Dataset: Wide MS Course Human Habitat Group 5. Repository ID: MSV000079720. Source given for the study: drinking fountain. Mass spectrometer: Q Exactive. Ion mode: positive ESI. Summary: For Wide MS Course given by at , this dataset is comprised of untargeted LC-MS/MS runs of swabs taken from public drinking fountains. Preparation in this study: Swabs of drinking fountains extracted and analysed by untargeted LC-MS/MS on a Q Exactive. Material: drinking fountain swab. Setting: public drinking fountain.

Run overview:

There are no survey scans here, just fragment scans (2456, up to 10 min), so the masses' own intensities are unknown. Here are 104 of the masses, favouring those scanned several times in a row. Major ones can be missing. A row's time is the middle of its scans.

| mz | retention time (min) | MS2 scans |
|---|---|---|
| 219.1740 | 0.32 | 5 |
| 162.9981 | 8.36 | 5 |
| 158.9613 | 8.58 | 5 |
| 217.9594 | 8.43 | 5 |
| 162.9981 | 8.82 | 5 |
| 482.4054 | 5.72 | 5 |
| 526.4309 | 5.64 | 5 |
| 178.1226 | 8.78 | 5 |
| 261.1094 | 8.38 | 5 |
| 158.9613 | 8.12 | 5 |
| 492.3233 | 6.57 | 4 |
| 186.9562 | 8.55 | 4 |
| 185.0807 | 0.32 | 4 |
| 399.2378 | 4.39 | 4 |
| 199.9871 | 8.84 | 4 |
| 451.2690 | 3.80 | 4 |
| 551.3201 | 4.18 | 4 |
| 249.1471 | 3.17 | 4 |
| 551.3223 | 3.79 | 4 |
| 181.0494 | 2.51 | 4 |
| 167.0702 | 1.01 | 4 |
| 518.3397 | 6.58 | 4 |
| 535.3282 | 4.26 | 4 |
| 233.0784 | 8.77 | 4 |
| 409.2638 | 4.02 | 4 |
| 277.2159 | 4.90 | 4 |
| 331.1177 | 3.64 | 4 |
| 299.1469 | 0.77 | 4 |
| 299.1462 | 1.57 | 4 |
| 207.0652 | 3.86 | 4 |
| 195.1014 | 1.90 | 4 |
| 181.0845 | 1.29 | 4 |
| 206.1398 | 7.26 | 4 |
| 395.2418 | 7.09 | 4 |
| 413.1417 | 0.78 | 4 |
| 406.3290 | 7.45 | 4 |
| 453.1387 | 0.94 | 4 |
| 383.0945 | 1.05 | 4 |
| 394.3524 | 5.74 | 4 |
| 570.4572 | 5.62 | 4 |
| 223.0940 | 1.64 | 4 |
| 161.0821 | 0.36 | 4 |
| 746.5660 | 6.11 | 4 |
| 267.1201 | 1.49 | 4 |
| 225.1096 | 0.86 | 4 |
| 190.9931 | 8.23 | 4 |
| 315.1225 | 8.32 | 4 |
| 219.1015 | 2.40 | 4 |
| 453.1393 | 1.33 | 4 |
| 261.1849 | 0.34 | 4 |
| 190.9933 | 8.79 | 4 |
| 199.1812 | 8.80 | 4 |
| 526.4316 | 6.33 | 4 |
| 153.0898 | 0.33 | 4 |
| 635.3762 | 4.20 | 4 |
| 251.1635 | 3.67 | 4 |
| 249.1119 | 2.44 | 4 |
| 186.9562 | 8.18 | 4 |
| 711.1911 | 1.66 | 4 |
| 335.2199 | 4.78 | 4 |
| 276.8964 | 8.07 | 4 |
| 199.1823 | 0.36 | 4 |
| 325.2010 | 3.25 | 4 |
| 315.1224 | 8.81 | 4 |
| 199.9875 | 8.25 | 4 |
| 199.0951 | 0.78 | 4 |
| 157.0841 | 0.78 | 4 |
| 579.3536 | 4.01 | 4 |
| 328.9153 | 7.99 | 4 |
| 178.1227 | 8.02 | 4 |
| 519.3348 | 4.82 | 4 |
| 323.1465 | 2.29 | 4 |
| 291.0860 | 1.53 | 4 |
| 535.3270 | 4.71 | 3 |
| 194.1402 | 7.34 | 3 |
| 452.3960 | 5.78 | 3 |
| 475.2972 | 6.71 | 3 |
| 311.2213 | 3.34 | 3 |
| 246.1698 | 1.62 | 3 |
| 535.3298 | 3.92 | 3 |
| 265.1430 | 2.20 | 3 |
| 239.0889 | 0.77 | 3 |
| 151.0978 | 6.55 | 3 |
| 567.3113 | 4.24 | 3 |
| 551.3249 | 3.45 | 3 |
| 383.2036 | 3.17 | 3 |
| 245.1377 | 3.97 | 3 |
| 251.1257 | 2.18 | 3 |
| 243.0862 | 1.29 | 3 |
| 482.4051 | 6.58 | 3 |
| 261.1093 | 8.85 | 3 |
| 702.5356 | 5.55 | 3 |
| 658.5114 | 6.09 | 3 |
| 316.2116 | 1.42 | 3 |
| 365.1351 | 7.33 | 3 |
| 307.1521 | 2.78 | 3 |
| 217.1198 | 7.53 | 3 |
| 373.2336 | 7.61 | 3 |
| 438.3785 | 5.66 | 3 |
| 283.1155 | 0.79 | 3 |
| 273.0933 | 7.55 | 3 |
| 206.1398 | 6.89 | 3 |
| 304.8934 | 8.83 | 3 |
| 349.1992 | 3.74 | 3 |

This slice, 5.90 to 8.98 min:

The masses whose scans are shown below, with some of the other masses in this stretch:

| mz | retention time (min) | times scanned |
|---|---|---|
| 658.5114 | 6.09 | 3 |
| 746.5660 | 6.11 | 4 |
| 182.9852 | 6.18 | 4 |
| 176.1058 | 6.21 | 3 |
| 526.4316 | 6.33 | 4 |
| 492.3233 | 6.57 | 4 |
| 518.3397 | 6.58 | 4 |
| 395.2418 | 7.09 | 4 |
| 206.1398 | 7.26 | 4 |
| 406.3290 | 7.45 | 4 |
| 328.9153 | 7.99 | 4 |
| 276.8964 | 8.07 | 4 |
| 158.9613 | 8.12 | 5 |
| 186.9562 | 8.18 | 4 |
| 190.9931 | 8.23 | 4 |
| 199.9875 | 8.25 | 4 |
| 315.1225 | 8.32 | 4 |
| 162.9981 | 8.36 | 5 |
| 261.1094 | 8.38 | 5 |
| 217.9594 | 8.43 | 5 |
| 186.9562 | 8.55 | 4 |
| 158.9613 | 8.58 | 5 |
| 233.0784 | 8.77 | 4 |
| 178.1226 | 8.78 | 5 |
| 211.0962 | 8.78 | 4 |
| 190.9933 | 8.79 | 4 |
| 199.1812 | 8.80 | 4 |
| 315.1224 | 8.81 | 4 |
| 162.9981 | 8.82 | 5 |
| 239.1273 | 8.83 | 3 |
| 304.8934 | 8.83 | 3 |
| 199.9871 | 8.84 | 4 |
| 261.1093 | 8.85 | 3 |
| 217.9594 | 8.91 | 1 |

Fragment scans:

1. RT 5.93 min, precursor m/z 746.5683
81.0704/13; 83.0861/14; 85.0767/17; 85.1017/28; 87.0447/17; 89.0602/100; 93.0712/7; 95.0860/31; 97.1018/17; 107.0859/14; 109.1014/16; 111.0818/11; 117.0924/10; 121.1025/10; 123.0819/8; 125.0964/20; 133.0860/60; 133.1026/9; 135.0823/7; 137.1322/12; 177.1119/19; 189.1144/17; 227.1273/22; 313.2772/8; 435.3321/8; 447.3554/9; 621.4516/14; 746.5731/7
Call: Tentative composition C41H81NO8P+. This scan alone may not settle the call.
Fragment ions: m/z 81.0704 C6H9+; m/z 83.0861 C6H11+; m/z 85.1017 C6H13+; m/z 87.0447 C4H7O2+; m/z 95.0860 C7H11+; m/z 97.1018 C7H13+; m/z 107.0859 C8H11+; m/z 109.1014 C8H13+; m/z 137.1322 C10H17+; m/z 189.1144 C12H15NO+•; m/z 227.1273 C12H19O4+; m/z 746.5731 precursor

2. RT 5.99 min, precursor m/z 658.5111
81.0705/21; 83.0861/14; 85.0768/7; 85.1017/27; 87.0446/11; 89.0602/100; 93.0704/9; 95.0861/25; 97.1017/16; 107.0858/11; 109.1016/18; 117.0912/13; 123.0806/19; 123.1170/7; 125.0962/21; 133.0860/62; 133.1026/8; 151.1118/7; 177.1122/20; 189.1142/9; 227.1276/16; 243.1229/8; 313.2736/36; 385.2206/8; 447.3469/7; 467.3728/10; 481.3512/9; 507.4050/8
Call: Tentative composition C33H72NO11+. This scan alone may not settle the call.
Possible structures for C33H68O11 [M+NH4]+ (probability): C13-Alcohol-10-ethoxylate, CCCCCCCCCCCCCOCCOCCOCCOCCOCCOCCOCCOCCOCCOCCO (13%); not listed (87%)
Fragment ions: m/z 81.0705 C6H9+; m/z 83.0861 C6H11+; m/z 85.1017 C6H13+; m/z 87.0446 C4H7O2+; m/z 89.0602 C4H9O2+; m/z 93.0704 C7H9+; m/z 95.0861 C7H11+; m/z 97.1017 C7H13+; m/z 107.0858 C8H11+; m/z 109.1016 C8H13+; m/z 117.0912 C6H13O2+; m/z 123.1170 C9H15+; m/z 151.1118 C10H15O+; m/z 177.1122 C8H17O4+; m/z 227.1276 C12H19O4+; m/z 243.1229 C12H19O5+; m/z 313.2736 C19H37O3+

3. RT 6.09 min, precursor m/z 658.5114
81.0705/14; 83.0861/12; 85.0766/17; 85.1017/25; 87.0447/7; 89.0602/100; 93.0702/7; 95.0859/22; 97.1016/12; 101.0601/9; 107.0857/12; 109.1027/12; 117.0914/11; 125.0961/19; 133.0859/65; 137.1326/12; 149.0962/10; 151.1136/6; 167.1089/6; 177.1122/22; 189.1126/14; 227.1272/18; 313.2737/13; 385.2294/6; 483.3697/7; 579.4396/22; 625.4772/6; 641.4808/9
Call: [M+NH4]+ of C33H68O11; a weak lead is C13-Alcohol-10-ethoxylate, CCCCCCCCCCCCCOCCOCCOCCOCCOCCOCCOCCOCCOCCOCCO or something close to it. This scan alone may not settle the call.
Possible structures for C33H68O11 [M+NH4]+ (probability): C13-Alcohol-10-ethoxylate, CCCCCCCCCCCCCOCCOCCOCCOCCOCCOCCOCCOCCOCCOCCO (29%); CC(C)CCCCCCCCCCOCCOCCOCCOCCOCCOCCOCCOCCOCCOCCO (3%); not listed (68%)
Fragment ions: m/z 81.0705 C6H9+; m/z 83.0861 C6H11+; m/z 85.1017 C6H13+; m/z 87.0447 C4H7O2+; m/z 89.0602 C4H9O2+; m/z 93.0702 C7H9+; m/z 95.0859 C7H11+; m/z 97.1016 C7H13+; m/z 101.0601 C5H9O2+; m/z 107.0857 C8H11+; m/z 117.0914 C6H13O2+; m/z 137.1326 C10H17+; m/z 177.1122 C8H17O4+; m/z 189.1126 C9H17O4+; m/z 227.1272 C12H19O4+; m/z 313.2737 C19H37O3+

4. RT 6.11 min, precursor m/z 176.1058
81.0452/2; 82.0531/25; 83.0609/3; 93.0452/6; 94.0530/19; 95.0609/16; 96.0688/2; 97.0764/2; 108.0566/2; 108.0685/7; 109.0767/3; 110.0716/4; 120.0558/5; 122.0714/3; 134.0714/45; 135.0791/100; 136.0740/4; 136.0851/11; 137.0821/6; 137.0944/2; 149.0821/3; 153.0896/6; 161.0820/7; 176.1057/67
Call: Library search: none. Formula: undetermined. Small ions: 161.0820 C8H9N4+, 137.0821 C6H9N4+, 134.0714 C7H8N3+.

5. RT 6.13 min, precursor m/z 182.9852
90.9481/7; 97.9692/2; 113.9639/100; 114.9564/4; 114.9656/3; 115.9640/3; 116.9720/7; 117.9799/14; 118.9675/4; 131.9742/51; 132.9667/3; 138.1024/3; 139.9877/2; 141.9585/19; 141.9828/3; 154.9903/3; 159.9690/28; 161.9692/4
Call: Likely inorganic or metal-containing ion.

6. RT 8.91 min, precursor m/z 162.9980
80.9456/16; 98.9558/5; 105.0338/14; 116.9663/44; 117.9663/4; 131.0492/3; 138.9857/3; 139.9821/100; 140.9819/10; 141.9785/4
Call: Likely inorganic or metal-containing ion.

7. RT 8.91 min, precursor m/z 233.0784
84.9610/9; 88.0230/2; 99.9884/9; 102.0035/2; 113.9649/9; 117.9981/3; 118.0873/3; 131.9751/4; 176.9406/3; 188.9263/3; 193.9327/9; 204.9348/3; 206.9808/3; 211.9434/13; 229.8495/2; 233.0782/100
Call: Likely inorganic or metal-containing ion. This scan alone may not settle the call.

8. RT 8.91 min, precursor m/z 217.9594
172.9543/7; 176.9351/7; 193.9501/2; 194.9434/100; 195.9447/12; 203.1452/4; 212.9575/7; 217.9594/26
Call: Likely inorganic or metal-containing ion.

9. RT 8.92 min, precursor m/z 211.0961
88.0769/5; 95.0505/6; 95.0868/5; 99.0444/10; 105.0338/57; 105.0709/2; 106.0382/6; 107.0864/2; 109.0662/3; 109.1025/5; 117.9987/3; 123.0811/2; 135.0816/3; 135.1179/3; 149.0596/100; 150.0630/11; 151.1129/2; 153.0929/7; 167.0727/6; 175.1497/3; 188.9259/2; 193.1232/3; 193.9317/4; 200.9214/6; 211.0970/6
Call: [M+H]+ of C11H14O4; best candidate, uncertain: 2-(2-Hydroxyethoxy)ethyl benzoate, O=C(OCCOCCO)c1ccccc1. Class: Benzene and substituted derivatives.
Possible structures for C11H14O4 [M+H]+ (probability): 2-(2-Hydroxyethoxy)ethyl benzoate, O=C(OCCOCCO)c1ccccc1 (64%); not listed (36%)
Fragment ions: m/z 99.0444 C5H7O2+; m/z 105.0338 C7H5O+; m/z 149.0596 C9H9O2+; m/z 211.0970 precursor

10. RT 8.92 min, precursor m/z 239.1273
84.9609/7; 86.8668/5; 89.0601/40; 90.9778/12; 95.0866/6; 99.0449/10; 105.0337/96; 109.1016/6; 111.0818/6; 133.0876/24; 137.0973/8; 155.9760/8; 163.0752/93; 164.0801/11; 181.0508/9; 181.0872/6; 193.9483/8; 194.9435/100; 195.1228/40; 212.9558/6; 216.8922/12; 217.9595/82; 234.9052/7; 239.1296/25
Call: Tentative composition C13H19O4+. This spectrum alone may not be enough to confirm it. Much of the strong signal is not assigned to this ion.

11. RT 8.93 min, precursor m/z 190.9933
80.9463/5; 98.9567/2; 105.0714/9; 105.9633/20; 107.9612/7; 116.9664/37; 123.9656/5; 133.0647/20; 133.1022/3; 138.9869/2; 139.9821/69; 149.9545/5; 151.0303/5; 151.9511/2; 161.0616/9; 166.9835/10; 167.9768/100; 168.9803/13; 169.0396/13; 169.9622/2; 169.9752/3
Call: Likely inorganic or metal-containing ion.

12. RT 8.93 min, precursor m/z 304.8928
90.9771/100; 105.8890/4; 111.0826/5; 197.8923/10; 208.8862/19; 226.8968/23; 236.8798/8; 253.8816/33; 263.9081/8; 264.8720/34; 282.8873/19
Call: Likely inorganic or metal-containing ion.

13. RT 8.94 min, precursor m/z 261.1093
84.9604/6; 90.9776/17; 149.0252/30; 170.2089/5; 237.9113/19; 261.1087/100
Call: Likely inorganic or metal-containing ion. This scan alone may not settle the call.

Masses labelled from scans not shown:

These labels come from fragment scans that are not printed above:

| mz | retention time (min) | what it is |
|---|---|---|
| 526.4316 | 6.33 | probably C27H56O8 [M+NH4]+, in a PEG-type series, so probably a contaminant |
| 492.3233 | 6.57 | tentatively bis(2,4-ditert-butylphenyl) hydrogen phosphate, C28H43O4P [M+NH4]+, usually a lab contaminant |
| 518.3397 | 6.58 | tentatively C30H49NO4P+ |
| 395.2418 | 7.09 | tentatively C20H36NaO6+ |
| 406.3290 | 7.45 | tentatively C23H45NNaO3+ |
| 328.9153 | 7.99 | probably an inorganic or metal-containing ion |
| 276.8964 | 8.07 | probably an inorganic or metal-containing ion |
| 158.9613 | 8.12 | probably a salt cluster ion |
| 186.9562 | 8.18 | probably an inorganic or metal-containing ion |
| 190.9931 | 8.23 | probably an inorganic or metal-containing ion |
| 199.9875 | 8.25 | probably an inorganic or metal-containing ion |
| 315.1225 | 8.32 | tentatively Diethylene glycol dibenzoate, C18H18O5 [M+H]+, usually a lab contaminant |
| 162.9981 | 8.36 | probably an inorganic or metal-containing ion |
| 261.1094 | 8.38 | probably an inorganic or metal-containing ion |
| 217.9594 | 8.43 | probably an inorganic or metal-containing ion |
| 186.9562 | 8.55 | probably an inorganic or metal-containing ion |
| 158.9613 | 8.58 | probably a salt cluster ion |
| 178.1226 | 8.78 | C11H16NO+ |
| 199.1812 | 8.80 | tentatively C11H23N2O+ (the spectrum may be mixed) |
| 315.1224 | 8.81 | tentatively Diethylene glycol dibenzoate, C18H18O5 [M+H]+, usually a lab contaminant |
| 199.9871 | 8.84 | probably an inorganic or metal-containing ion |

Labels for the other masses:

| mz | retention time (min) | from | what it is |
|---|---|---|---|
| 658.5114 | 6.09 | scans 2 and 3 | tentatively C13-Alcohol-10-ethoxylate or an isomer, C33H68O11 [M+NH4]+, usually a lab contaminant |
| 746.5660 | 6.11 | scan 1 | tentatively C41H81NO8P+ |
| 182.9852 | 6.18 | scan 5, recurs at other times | probably an inorganic or metal-containing ion (perhaps background, or a peak's tail) |
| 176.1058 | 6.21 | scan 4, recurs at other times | no label (perhaps background, or a peak's tail) |
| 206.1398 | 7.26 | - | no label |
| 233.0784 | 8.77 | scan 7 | probably an inorganic or metal-containing ion |
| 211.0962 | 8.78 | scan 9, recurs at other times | tentatively 2-(2-Hydroxyethoxy)ethyl benzoate, C11H14O4 [M+H]+, usually a lab contaminant (perhaps background, or a peak's tail) |
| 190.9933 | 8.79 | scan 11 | probably an inorganic or metal-containing ion |
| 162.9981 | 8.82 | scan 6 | probably an inorganic or metal-containing ion |
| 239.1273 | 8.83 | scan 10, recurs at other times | tentatively C13H19O4+ (the spectrum may be mixed) (perhaps background, or a peak's tail) |
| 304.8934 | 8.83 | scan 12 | probably an inorganic or metal-containing ion |
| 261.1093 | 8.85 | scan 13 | probably an inorganic or metal-containing ion |
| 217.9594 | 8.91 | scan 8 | probably an inorganic or metal-containing ion |